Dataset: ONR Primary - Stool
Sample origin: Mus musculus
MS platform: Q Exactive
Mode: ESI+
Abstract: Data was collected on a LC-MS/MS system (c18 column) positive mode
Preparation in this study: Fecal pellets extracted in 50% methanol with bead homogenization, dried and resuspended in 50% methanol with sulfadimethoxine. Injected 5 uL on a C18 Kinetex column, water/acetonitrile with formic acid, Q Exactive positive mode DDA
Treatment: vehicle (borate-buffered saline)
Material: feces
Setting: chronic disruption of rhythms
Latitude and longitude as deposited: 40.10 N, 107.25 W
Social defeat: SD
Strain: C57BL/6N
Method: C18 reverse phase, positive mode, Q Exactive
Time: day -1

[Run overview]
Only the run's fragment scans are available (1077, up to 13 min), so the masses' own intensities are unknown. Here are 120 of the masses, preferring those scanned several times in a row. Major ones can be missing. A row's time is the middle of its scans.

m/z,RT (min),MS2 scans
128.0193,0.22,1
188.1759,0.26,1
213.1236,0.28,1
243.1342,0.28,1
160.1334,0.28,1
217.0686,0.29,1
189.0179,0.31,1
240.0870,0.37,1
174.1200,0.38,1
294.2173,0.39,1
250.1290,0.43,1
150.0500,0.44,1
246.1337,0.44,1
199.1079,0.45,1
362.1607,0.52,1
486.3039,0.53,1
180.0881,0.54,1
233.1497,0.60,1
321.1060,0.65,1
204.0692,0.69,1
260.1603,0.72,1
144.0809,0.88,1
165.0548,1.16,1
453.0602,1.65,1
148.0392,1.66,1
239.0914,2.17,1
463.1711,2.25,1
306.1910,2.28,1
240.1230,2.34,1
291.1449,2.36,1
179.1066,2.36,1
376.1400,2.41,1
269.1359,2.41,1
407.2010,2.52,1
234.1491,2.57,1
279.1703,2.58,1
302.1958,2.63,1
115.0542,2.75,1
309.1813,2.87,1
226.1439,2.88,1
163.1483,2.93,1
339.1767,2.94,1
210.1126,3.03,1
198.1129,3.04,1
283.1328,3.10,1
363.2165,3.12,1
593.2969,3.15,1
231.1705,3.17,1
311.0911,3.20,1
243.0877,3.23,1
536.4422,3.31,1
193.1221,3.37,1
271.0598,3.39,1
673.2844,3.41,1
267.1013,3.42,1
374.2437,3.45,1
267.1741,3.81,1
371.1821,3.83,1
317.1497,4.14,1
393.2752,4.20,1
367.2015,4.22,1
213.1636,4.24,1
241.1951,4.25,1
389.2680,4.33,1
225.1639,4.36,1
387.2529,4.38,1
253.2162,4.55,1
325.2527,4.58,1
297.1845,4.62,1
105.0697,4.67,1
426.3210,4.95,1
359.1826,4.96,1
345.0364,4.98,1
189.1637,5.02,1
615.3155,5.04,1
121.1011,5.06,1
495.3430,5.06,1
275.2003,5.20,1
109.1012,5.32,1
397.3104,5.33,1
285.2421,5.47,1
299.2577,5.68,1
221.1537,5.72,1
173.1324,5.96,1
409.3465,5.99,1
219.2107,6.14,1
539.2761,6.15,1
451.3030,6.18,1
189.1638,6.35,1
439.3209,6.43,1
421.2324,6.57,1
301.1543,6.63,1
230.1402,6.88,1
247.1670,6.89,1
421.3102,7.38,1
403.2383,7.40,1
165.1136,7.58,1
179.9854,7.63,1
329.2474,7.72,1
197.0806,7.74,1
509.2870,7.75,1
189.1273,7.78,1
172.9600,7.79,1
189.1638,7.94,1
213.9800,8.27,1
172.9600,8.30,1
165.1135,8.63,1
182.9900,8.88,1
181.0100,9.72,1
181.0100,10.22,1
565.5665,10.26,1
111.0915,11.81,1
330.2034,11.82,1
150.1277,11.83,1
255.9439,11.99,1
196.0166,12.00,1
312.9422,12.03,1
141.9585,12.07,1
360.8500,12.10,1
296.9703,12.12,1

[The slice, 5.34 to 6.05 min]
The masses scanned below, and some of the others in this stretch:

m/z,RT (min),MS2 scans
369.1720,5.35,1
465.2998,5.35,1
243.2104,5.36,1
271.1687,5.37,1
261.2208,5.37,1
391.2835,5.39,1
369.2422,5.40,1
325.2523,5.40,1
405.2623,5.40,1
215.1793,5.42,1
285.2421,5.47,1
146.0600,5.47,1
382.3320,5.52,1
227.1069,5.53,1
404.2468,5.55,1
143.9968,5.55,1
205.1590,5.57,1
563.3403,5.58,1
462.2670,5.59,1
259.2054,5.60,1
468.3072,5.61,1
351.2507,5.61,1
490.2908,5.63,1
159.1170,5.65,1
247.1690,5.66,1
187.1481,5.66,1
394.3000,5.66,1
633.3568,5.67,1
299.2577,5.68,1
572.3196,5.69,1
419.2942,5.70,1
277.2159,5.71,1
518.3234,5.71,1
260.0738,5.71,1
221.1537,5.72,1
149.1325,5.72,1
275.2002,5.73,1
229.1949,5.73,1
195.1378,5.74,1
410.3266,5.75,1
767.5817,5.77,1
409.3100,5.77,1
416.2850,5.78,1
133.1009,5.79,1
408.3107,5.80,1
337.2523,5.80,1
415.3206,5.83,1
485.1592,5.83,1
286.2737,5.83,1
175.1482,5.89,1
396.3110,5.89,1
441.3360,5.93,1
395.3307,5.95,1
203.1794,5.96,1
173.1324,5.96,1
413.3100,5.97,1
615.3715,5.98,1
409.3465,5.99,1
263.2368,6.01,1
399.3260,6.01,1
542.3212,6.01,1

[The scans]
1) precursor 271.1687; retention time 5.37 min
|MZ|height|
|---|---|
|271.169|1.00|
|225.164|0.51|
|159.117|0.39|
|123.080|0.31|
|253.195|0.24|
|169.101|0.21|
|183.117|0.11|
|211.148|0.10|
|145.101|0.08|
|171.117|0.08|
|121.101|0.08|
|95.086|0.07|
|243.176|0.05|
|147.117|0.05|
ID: The ion is C18H23O2+. (p = 0.98).
Peak formulas, by exact mass:
95.086 C7H11+ loss of C11H12O2
121.101 C9H13+ loss of C9H10O2
123.080 C8H11O+ loss of C10H12O
145.101 C11H13+ loss of C7H10O2
147.117 C11H15+ loss of C7H8O2
159.117 C12H15+ loss of C6H8O2
169.101 C13H13+ loss of C5H10O2
171.117 C13H15+ loss of C5H8O2
183.117 C14H15+ loss of C4H8O2
211.148 C16H19+ loss of C2H4O2
225.164 C17H21+ loss of CH2O2
271.169 C18H23O2+ (precursor)

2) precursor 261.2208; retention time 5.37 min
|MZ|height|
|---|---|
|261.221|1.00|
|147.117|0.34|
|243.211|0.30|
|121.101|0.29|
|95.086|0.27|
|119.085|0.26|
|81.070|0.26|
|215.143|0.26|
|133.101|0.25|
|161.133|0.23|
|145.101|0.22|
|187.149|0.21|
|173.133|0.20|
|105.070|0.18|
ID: The ion is C18H29O+. (p = 1.00).
Peak formulas, by exact mass:
81.070 C6H9+ loss of C12H20O
95.086 C7H11+ loss of C11H18O
105.070 C8H9+ loss of C10H20O
119.085 C9H11+ loss of C9H18O
121.101 C9H13+ loss of C9H16O
133.101 C10H13+ loss of C8H16O
145.101 C11H13+ loss of C7H16O
147.117 C11H15+ loss of C7H14O
161.133 C12H17+ loss of C6H12O
173.133 C13H17+ loss of C5H12O
187.149 C14H19+ loss of C4H10O
243.211 C18H27+ loss of H2O
261.221 C18H29O+ (precursor)

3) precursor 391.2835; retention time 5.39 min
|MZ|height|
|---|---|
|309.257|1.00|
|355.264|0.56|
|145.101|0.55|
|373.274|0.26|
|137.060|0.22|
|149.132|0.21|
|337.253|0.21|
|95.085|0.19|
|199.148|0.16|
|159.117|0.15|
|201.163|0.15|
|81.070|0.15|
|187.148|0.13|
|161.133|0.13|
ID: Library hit: 12-Ketolithocholic acid; C24H38O4; [M+H]+; CC(CCC(=O)O)C1CCC2C3CCC4CC(O)CCC4(C)C3CC(=O)C12C. Compound class: Lipids and lipid-like molecules / Steroids and steroid derivatives.
Peak formulas, by exact mass:
81.070 C6H9+
95.085 C7H11+
145.101 C11H13+
149.132 C11H17+
159.117 C12H15+
161.133 C12H17+
187.148 C14H19+
199.148 C15H19+ loss of C9H20O4
201.163 C15H21+ loss of C9H18O4
309.257 C23H33+
337.253 C24H33O+ loss of 3 H2O
355.264 C24H35O2+ loss of 2 H2O
373.274 C24H37O3+ loss of H2O

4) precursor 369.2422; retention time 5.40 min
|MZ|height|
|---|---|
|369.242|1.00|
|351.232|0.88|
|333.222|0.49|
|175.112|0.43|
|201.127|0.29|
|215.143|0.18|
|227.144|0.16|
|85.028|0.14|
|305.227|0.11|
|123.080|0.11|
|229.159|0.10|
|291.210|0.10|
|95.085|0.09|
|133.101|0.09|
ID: The ion is C24H33O3+. (p = 1.00).
Peak formulas, by exact mass:
85.028 C4H5O2+
95.085 C7H11+
123.080 C8H11O+
133.101 C10H13+
175.112 C12H15O+ loss of C12H18O2
201.127 C14H17O+ loss of C10H16O2
215.143 C15H19O+ loss of C9H14O2
227.144 C16H19O+ loss of C8H14O2
229.159 C16H21O+ loss of C8H12O2
291.210 C22H27+ loss of C2H6O3
305.227 C23H29+ loss of CH2O2 + H2O
333.222 C24H29O+ loss of 2 H2O
351.232 C24H31O2+ loss of H2O
369.242 C24H33O3+ (precursor)

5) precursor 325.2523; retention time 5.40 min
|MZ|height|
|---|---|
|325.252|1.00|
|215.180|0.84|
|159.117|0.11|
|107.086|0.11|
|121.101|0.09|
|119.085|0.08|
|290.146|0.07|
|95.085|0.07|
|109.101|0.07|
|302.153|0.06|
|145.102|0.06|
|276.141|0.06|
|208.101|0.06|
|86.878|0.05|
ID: The ion is C23H33O+. (p = 0.99).
Peak formulas, by exact mass:
95.085 C7H11+
107.086 C8H11+
109.101 C8H13+
119.085 C9H11+
121.101 C9H13+
145.102 C11H13+ loss of C12H20O
159.117 C12H15+ loss of C11H18O
215.180 C16H23+ loss of C7H10O
325.252 C23H33O+ (precursor)

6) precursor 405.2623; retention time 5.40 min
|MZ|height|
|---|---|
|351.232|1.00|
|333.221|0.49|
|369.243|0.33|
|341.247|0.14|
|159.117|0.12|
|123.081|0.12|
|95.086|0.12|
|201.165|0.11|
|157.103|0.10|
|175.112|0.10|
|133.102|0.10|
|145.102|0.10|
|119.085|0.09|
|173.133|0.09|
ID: C24H37O5+; most likely C24H36O5 as [M+H]+. No structure assigned. (p = 0.92). Likely class: Steroids and steroid derivatives.
Possible structures for C24H36O5 [M+H]+ (probability):
6,7-diketolithocholic acid, CC(CCC(=O)O)C1CCC2C3C(=O)C(=O)C4CC(O)CCC4(C)C3CCC12C, p=0.15
CC(CCC(=O)O)C1CCC2C3CC(=O)C4=CC(O)CCC4(C)C3CC(O)C12C, p=0.05
other, p=0.80
Peak formulas, by exact mass:
95.086 C7H11+
119.085 C9H11+
123.081 C8H11O+
133.102 C10H13+
145.102 C11H13+
159.117 C12H15+
173.133 C13H17+
175.112 C12H15O+
201.165 C15H21+
333.221 C24H29O+
341.247 C23H33O2+ loss of CH2O2 + H2O
351.232 C24H31O2+ loss of 3 H2O
369.243 C24H33O3+ loss of 2 H2O

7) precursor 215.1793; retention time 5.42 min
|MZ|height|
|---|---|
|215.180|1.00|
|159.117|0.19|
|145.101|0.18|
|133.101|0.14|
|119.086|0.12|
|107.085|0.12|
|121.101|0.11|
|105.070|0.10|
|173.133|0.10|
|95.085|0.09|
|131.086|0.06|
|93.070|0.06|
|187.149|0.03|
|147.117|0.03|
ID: The ion is C16H23+. (p = 1.00).
Peak formulas, by exact mass:
93.070 C7H9+ loss of C9H14
95.085 C7H11+ loss of C9H12
105.070 C8H9+ loss of C8H14
107.085 C8H11+ loss of C8H12
119.086 C9H11+ loss of C7H12
121.101 C9H13+ loss of C7H10
131.086 C10H11+ loss of C6H12
133.101 C10H13+ loss of C6H10
145.101 C11H13+ loss of C5H10
147.117 C11H15+ loss of C5H8
159.117 C12H15+ loss of C4H8
173.133 C13H17+ loss of C3H6
187.149 C14H19+ loss of C2H4
215.180 C16H23+ (precursor)

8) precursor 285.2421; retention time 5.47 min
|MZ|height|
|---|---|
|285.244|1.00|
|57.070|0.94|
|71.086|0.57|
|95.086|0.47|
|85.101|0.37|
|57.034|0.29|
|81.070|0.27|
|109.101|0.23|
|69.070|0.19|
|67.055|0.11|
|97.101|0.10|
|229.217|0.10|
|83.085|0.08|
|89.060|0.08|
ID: Lipid MG 14:0 (C17H34O4, [M+H-H2O]+), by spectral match. Belongs to monoacylglycerol.
Peak formulas, by exact mass:
57.034 C3H5O+
57.070 C4H9+
67.055 C5H7+
69.070 C5H9+
71.086 C5H11+
81.070 C6H9+
83.085 C6H11+
85.101 C6H13+
95.086 C7H11+ loss of C10H22O3
97.101 C7H13+ loss of C10H20O3
109.101 C8H13+ loss of C9H20O3
229.217 C14H29O2+ loss of C3H4O
285.244 C17H33O3+ (precursor)

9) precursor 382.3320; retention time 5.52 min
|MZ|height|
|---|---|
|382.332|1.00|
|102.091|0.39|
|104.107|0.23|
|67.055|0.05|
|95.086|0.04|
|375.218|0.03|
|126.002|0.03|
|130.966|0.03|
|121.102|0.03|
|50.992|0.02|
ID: The ion is C23H44NO3+. (p = 0.99).
Peak formulas, by exact mass:
67.055 C5H7+
95.086 C7H11+
102.091 C5H12NO+
104.107 C5H14NO+
121.102 C9H13+
382.332 C23H44NO3+ (precursor)

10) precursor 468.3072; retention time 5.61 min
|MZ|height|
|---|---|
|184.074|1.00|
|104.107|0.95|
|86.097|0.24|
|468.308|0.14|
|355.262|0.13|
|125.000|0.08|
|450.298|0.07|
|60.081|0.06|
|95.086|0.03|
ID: Level 3: LPC 14:0 | C22H46NO7P | [M+H]+.
Peak formulas, by exact mass:
60.081 C3H10N+
86.097 C5H12N+
104.107 C5H14NO+
125.000 C2H6O4P+
184.074 C5H15NO4P+
355.262 C17H40O5P+ loss of C5H7NO2
450.298 C22H45NO6P+ loss of H2O
468.308 C22H47NO7P+ (precursor)

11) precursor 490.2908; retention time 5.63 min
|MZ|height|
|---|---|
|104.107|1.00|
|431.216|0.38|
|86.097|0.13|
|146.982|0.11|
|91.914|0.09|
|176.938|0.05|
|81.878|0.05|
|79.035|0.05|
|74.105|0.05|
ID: Comes out with scan 10, and together they fit one molecule, C22H46NO7P, as [M+H]+ there and [M+Na]+ here. [M+Na]+ of LPC 14:0, C22H46NO7P. (p = 0.97).
Peak formulas, by exact mass:
86.097 C5H12N+
104.107 C5H14NO+
146.982 C2H5NaO4P+
431.216 C19H37NaO7P+ loss of C3H9N

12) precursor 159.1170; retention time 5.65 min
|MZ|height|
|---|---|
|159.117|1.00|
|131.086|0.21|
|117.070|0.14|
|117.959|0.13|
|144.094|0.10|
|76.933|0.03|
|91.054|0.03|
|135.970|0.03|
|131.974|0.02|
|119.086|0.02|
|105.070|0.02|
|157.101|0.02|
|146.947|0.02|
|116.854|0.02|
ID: The ion is C12H15+. May be an in-source fragment. (p = 1.00).
Peak formulas, by exact mass:
91.054 C7H7+ loss of C5H8
105.070 C8H9+ loss of C4H6
117.070 C9H9+ loss of C3H6
119.086 C9H11+ loss of C3H4
131.086 C10H11+ loss of C2H4
144.094 C11H12+•
159.117 C12H15+ (precursor)

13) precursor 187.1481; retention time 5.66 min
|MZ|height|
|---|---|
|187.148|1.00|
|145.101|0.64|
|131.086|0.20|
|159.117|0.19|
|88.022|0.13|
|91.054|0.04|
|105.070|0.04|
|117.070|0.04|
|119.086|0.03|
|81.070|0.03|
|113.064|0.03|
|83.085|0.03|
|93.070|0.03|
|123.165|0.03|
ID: The ion is C14H19+. (p = 1.00).
Peak formulas, by exact mass:
81.070 C6H9+ loss of C8H10
83.085 C6H11+ loss of C8H8
91.054 C7H7+ loss of C7H12
93.070 C7H9+ loss of C7H10
105.070 C8H9+ loss of C6H10
117.070 C9H9+ loss of C5H10
119.086 C9H11+ loss of C5H8
131.086 C10H11+ loss of C4H8
145.101 C11H13+ loss of C3H6
159.117 C12H15+ loss of C2H4
187.148 C14H19+ (precursor)

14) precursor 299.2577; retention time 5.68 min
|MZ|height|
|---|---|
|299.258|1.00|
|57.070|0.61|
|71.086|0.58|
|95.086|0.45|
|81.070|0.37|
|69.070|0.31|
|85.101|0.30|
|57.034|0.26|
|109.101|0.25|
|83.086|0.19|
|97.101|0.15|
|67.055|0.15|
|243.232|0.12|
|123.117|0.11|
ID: The ion is C18H35O3+. (p = 1.00).
Peak formulas, by exact mass:
57.034 C3H5O+
57.070 C4H9+
67.055 C5H7+
69.070 C5H9+
71.086 C5H11+
81.070 C6H9+
83.086 C6H11+
85.101 C6H13+
95.086 C7H11+
97.101 C7H13+
109.101 C8H13+ loss of C10H22O3
123.117 C9H15+ loss of C9H20O3
243.232 C15H31O2+ loss of C3H4O
299.258 C18H35O3+ (precursor)

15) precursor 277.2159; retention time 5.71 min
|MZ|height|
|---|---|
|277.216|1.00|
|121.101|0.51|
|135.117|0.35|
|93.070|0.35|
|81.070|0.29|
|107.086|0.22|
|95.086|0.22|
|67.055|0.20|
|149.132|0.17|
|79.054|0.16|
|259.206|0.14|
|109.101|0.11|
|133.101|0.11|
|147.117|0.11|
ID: The ion is C18H29O2+. (p = 1.00).
Peak formulas, by exact mass:
67.055 C5H7+
79.054 C6H7+ loss of C12H22O2
81.070 C6H9+ loss of C12H20O2
93.070 C7H9+ loss of C11H20O2
95.086 C7H11+ loss of C11H18O2
107.086 C8H11+ loss of C10H18O2
109.101 C8H13+ loss of C10H16O2
121.101 C9H13+ loss of C9H16O2
133.101 C10H13+ loss of C8H16O2
135.117 C10H15+ loss of C8H14O2
147.117 C11H15+ loss of C7H14O2
149.132 C11H17+ loss of C7H12O2
259.206 C18H27O+ loss of H2O
277.216 C18H29O2+ (precursor)

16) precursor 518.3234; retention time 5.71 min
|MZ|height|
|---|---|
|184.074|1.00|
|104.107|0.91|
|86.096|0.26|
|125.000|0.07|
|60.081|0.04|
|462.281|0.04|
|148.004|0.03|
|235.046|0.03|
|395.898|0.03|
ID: Level 3: LPC 18:3 | C26H48NO7P | [M+H]+.
Peak formulas, by exact mass:
60.081 C3H10N+
86.096 C5H12N+
104.107 C5H14NO+
125.000 C2H6O4P+
184.074 C5H15NO4P+

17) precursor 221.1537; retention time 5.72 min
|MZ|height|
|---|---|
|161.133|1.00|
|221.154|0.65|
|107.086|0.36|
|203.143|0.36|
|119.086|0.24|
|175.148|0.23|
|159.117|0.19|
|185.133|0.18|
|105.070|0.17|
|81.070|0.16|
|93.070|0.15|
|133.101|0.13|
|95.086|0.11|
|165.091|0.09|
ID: The ion is C14H21O2+. (p = 1.00).
Peak formulas, by exact mass:
81.070 C6H9+ loss of C8H12O2
93.070 C7H9+ loss of C7H12O2
95.086 C7H11+ loss of C7H10O2
105.070 C8H9+ loss of C6H12O2
107.086 C8H11+ loss of C6H10O2
119.086 C9H11+ loss of C5H10O2
133.101 C10H13+ loss of C4H8O2
159.117 C12H15+ loss of C2H6O2
161.133 C12H17+ loss of C2H4O2
165.091 C10H13O2+ loss of C4H8
175.148 C13H19+ loss of CH2O2
185.133 C14H17+ loss of 2 H2O
203.143 C14H19O+ loss of H2O
221.154 C14H21O2+ (precursor)

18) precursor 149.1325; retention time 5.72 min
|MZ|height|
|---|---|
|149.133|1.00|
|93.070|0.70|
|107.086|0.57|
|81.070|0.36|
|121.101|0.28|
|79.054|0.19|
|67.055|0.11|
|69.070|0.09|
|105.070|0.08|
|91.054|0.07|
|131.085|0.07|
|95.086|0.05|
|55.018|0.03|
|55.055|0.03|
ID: The ion is C11H17+. (p = 1.00).
Peak formulas, by exact mass:
55.055 C4H7+ loss of C7H10
67.055 C5H7+ loss of C6H10
69.070 C5H9+ loss of C6H8
79.054 C6H7+ loss of C5H10
81.070 C6H9+ loss of C5H8
91.054 C7H7+ loss of C4H10
93.070 C7H9+ loss of C4H8
95.086 C7H11+ loss of C4H6
105.070 C8H9+ loss of C3H8
107.086 C8H11+ loss of C3H6
121.101 C9H13+ loss of C2H4
149.133 C11H17+ (precursor)

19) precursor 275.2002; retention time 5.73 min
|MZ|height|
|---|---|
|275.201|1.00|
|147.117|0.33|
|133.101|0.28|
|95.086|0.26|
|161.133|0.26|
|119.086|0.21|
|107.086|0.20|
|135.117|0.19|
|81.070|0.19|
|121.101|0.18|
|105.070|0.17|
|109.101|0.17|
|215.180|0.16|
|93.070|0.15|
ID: The ion is C18H27O2+. (p = 1.00).
Peak formulas, by exact mass:
81.070 C6H9+ loss of C12H18O2
93.070 C7H9+ loss of C11H18O2
95.086 C7H11+ loss of C11H16O2
105.070 C8H9+ loss of C10H18O2
107.086 C8H11+ loss of C10H16O2
109.101 C8H13+ loss of C10H14O2
119.086 C9H11+ loss of C9H16O2
121.101 C9H13+ loss of C9H14O2
133.101 C10H13+ loss of C8H14O2
135.117 C10H15+ loss of C8H12O2
147.117 C11H15+ loss of C7H12O2
161.133 C12H17+ loss of C6H10O2
215.180 C16H23+ loss of C2H4O2
275.201 C18H27O2+ (precursor)

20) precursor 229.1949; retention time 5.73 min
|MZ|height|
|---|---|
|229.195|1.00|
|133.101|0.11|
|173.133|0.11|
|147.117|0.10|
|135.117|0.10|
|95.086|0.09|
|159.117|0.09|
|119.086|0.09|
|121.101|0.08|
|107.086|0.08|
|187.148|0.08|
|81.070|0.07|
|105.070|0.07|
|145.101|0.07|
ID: The ion is C17H25+. (p = 0.99).
Peak formulas, by exact mass:
81.070 C6H9+ loss of C11H16
95.086 C7H11+ loss of C10H14
105.070 C8H9+ loss of C9H16
107.086 C8H11+ loss of C9H14
119.086 C9H11+ loss of C8H14
121.101 C9H13+ loss of C8H12
133.101 C10H13+ loss of C7H12
135.117 C10H15+ loss of C7H10
145.101 C11H13+ loss of C6H12
147.117 C11H15+ loss of C6H10
159.117 C12H15+ loss of C5H10
173.133 C13H17+ loss of C4H8
187.148 C14H19+ loss of C3H6
229.195 C17H25+ (precursor)

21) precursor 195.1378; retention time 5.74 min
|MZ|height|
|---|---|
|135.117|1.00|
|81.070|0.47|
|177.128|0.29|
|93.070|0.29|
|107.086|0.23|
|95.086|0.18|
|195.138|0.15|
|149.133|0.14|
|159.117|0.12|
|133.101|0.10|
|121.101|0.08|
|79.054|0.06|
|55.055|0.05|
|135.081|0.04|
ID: The ion is C12H19O2+. (p = 1.00).
Peak formulas, by exact mass:
55.055 C4H7+ loss of C8H12O2
79.054 C6H7+ loss of C6H12O2
81.070 C6H9+ loss of C6H10O2
93.070 C7H9+ loss of C5H10O2
95.086 C7H11+ loss of C5H8O2
107.086 C8H11+ loss of C4H8O2
121.101 C9H13+ loss of C3H6O2
133.101 C10H13+ loss of C2H6O2
135.081 C9H11O+ loss of C3H8O
135.117 C10H15+ loss of C2H4O2
149.133 C11H17+ loss of CH2O2
159.117 C12H15+ loss of 2 H2O
177.128 C12H17O+ loss of H2O
195.138 C12H19O2+ (precursor)

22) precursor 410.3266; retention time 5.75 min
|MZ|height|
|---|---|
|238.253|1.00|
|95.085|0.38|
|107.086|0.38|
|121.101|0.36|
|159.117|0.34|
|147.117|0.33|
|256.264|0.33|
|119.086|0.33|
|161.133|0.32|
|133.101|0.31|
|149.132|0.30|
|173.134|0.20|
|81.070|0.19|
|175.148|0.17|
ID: The ion is C24H44NO4+. (p = 0.92).
Peak formulas, by exact mass:
81.070 C6H9+
95.085 C7H11+
107.086 C8H11+
119.086 C9H11+
121.101 C9H13+
133.101 C10H13+
147.117 C11H15+
149.132 C11H17+
159.117 C12H15+
161.133 C12H17+
173.134 C13H17+
175.148 C13H19+
238.253 C16H32N+ loss of C8H12O4
256.264 C16H34NO+ loss of C8H10O3

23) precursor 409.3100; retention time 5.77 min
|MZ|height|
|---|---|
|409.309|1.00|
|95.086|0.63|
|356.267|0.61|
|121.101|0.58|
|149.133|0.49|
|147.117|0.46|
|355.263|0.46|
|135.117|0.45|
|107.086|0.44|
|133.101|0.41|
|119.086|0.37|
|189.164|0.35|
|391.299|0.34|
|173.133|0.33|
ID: The ion is C28H41O2+. (p = 0.98).
Peak formulas, by exact mass:
95.086 C7H11+
107.086 C8H11+
119.086 C9H11+
121.101 C9H13+
133.101 C10H13+
135.117 C10H15+
147.117 C11H15+
149.133 C11H17+
173.133 C13H17+
189.164 C14H21+
355.263 C24H35O2+ loss of C4H6
391.299 C28H39O+ loss of H2O
409.309 C28H41O2+ (precursor)

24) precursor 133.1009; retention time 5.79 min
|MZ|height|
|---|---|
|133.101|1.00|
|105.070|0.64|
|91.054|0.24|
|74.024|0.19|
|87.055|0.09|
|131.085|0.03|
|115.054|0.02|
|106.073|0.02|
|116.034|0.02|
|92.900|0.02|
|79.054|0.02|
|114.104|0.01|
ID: The ion is C10H13+. (p = 1.00).
Peak formulas, by exact mass:
91.054 C7H7+ loss of C3H6
105.070 C8H9+ loss of C2H4
133.101 C10H13+ (precursor)

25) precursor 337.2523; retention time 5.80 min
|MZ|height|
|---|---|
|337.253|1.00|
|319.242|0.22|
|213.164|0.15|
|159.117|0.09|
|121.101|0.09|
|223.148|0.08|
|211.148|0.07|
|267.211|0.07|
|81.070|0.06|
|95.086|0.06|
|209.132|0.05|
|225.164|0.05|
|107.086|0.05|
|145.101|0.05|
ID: The ion is C24H33O+. (p = 0.99).
Peak formulas, by exact mass:
81.070 C6H9+
95.086 C7H11+
107.086 C8H11+
121.101 C9H13+
145.101 C11H13+ loss of C13H20O
159.117 C12H15+ loss of C12H18O
209.132 C16H17+ loss of C8H16O
211.148 C16H19+ loss of C8H14O
213.164 C16H21+ loss of C8H12O
223.148 C17H19+ loss of C7H14O
225.164 C17H21+ loss of C7H12O
267.211 C20H27+ loss of C4H6O
319.242 C24H31+ loss of H2O
337.253 C24H33O+ (precursor)

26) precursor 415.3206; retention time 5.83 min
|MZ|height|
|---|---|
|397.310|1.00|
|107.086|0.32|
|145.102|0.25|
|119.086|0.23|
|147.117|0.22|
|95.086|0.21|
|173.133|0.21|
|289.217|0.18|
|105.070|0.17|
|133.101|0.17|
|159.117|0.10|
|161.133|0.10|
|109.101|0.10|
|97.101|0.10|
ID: The ion is C27H43O3+. (p = 1.00). Likely class: Steroids and steroid derivatives.
Peak formulas, by exact mass:
95.086 C7H11+
97.101 C7H13+
105.070 C8H9+
107.086 C8H11+
109.101 C8H13+
119.086 C9H11+
133.101 C10H13+
145.102 C11H13+
147.117 C11H15+
159.117 C12H15+
161.133 C12H17+
173.133 C13H17+
289.217 C19H29O2+ loss of C8H14O
397.310 C27H41O2+ loss of H2O

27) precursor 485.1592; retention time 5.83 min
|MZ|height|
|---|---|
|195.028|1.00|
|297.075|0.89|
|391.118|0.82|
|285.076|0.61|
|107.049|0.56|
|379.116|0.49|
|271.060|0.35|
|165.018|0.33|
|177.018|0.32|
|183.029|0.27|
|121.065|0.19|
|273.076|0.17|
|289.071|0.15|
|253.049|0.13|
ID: C29H25O7+; most likely C29H24O7 as [M+H]+. No structure assigned. (p = 1.00). Likely class: Diarylheptanoids.
Peak formulas, by exact mass:
107.049 C7H7O+
121.065 C8H9O+
165.018 C8H5O4+
177.018 C9H5O4+
183.029 C8H7O5+
195.028 C9H7O5+
271.060 C15H11O5+
273.076 C15H13O5+
285.076 C16H13O5+
289.071 C15H13O6+ loss of C14H12O
297.075 C17H13O5+ loss of C12H12O2
391.118 C23H19O6+ loss of C6H6O

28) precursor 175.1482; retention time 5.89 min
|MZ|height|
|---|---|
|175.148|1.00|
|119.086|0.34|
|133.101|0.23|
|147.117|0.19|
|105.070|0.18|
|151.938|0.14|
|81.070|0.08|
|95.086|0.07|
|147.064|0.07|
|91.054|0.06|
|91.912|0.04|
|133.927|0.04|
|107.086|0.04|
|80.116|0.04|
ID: The ion is C13H19+. (p = 1.00).
Peak formulas, by exact mass:
81.070 C6H9+ loss of C7H10
91.054 C7H7+ loss of C6H12
95.086 C7H11+ loss of C6H8
105.070 C8H9+ loss of C5H10
107.086 C8H11+ loss of C5H8
119.086 C9H11+ loss of C4H8
133.101 C10H13+ loss of C3H6
147.117 C11H15+ loss of C2H4
175.148 C13H19+ (precursor)

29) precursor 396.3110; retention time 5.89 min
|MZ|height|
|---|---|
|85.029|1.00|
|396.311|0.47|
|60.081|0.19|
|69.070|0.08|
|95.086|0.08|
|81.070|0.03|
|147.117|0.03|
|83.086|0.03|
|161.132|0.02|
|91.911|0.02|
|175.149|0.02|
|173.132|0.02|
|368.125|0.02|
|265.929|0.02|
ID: The ion is C23H42NO4+. (p = 1.00). Likely class: Fatty Acyls.
Peak formulas, by exact mass:
60.081 C3H10N+
69.070 C5H9+
85.029 C4H5O2+
95.086 C7H11+
396.311 C23H42NO4+ (precursor)

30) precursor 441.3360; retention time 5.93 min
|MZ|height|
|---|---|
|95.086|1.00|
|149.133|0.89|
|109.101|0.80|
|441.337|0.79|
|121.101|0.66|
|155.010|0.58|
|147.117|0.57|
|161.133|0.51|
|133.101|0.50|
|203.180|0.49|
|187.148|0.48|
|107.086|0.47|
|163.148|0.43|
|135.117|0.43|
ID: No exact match. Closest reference: Obeticholic acid, CCC1C(O)C2C3CCC(C(C)CCC(=O)O)C3(C)CCC2C2(C)CCC(O)CC12 ([M+H-2H2O]+ 385.3101), shifted by +56.0262 (+C3H4O). Ion formula C29H45O3+. Treat the relationship as a lead only.
Peak formulas, by exact mass:
95.086 C7H11+
107.086 C8H11+
109.101 C8H13+
121.101 C9H13+
133.101 C10H13+
135.117 C10H15+
147.117 C11H15+
149.133 C11H17+
161.133 C12H17+
163.148 C12H19+
187.148 C14H19+
203.180 C15H23+
441.337 C29H45O3+ (precursor)

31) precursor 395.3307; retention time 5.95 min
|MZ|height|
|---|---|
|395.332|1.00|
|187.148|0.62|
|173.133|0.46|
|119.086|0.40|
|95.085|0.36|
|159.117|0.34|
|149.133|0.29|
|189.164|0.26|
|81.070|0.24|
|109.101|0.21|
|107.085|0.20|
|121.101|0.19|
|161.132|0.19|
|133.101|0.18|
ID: The ion is C28H43O+. (p = 0.97).
Peak formulas, by exact mass:
81.070 C6H9+
95.085 C7H11+
107.085 C8H11+
109.101 C8H13+
119.086 C9H11+
121.101 C9H13+
133.101 C10H13+
149.133 C11H17+
159.117 C12H15+
161.132 C12H17+
173.133 C13H17+
187.148 C14H19+
189.164 C14H21+
395.332 C28H43O+ (precursor)

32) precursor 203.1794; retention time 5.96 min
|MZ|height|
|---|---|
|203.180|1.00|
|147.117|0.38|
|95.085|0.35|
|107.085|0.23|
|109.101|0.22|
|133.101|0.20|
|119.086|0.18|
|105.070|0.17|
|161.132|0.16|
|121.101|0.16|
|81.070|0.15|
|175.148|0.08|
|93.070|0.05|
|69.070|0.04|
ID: The ion is C15H23+. (p = 1.00).
Peak formulas, by exact mass:
69.070 C5H9+ loss of C10H14
81.070 C6H9+ loss of C9H14
93.070 C7H9+ loss of C8H14
95.085 C7H11+ loss of C8H12
105.070 C8H9+ loss of C7H14
107.085 C8H11+ loss of C7H12
109.101 C8H13+ loss of C7H10
119.086 C9H11+ loss of C6H12
121.101 C9H13+ loss of C6H10
133.101 C10H13+ loss of C5H10
147.117 C11H15+ loss of C4H8
161.132 C12H17+ loss of C3H6
175.148 C13H19+ loss of C2H4
203.180 C15H23+ (precursor)

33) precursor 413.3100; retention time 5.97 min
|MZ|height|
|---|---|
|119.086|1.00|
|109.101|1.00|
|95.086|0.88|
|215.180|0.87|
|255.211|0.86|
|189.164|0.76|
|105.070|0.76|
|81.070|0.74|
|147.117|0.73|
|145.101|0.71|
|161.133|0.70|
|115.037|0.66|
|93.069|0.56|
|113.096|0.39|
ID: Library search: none. No formula scored well. Low-mass fragments fit 161.133 C12H17+, 147.117 C11H15+, 145.101 C11H13+, 119.086 C9H11+, 113.096 C7H13O+, 109.101 C8H13+, 105.070 C8H9+, 95.086 C7H11+, 93.069 C7H9+, 81.070 C6H9+.

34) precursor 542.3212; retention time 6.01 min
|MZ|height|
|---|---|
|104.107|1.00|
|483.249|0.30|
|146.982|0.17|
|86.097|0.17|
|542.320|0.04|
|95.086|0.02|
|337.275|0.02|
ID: C26H50NNaO7P+; most likely C26H50NO7P as [M+Na]+. No structure assigned. (p = 0.99). Likely class: Glycerophospholipids.
Peak formulas, by exact mass:
86.097 C5H12N+
104.107 C5H14NO+
146.982 C2H5NaO4P+
483.249 C23H41NaO7P+ loss of C3H9N
542.320 C26H50NNaO7P+ (precursor)

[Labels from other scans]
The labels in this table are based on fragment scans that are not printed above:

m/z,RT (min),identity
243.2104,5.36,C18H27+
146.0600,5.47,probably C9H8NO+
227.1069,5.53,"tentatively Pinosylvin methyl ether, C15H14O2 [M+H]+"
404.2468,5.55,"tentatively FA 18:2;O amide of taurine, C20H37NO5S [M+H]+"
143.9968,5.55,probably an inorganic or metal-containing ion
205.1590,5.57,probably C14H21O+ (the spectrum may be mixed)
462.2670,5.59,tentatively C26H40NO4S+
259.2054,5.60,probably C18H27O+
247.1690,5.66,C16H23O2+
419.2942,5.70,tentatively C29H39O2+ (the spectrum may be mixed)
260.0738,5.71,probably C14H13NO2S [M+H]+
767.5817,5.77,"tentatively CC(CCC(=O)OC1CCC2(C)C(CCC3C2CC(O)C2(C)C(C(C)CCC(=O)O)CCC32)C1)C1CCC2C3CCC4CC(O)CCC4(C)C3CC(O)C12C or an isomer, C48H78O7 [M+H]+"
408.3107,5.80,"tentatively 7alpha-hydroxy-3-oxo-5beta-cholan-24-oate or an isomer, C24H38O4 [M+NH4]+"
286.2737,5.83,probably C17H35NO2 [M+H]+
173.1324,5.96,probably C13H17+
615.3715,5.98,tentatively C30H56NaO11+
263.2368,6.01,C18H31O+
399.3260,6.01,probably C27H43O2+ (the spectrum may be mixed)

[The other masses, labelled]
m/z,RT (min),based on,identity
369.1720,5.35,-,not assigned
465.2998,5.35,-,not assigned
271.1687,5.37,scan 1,C18H23O2+
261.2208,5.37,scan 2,C18H29O+
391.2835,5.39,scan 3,"putatively 12-Ketolithocholic acid, C24H38O4 [M+H]+"
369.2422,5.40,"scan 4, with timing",probably [M+H-2H2O]+ of the molecule that gives 405.2623 (C24H36O5)
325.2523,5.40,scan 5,C23H33O+
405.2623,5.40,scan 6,probably C24H36O5 [M+H]+
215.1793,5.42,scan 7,C16H23+
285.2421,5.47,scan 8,"putatively MG 14:0, C17H34O4 [M+H-H2O]+"
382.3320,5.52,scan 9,C23H44NO3+
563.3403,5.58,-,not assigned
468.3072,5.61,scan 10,"LPC 14:0, C22H46NO7P [M+H]+"
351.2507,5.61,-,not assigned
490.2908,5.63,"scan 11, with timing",probably [M+Na]+ of the molecule that gives 468.3072 (LPC 14:0)
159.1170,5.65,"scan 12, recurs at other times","C12H15+ (perhaps background, or a peak's tail)"
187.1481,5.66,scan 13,C14H19+
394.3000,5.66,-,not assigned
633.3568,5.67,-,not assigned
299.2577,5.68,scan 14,C18H35O3+
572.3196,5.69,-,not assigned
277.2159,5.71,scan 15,C18H29O2+
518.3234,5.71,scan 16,"LPC 18:3, C26H48NO7P [M+H]+"
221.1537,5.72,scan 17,C14H21O2+
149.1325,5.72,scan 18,C11H17+
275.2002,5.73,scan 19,C18H27O2+
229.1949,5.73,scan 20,C17H25+
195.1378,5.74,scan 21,C12H19O2+
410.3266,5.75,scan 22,C24H44NO4+
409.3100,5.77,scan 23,C28H41O2+
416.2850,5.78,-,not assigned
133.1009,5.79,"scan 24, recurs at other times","C10H13+ (perhaps background, or a peak's tail)"
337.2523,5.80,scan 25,C24H33O+
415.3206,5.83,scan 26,C27H43O3+
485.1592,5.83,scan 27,probably C29H24O7 [M+H]+
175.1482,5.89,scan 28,C13H19+
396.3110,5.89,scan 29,C23H42NO4+
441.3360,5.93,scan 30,C29H45O3+
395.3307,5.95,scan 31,C28H43O+
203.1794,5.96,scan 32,C15H23+
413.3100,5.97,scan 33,not assigned
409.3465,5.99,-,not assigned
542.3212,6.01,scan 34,probably C26H50NO7P [M+Na]+

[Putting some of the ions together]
- At 5.40 min, 2 masses probably come from one molecule, C24H36O5: 405.2623 [M+H]+ and 369.2422 [M+H-2H2O]+.
- At 5.61 min, 2 masses probably come from one molecule, LPC 14:0 (C22H46NO7P): 468.3072 [M+H]+ and 490.2908 [M+Na]+.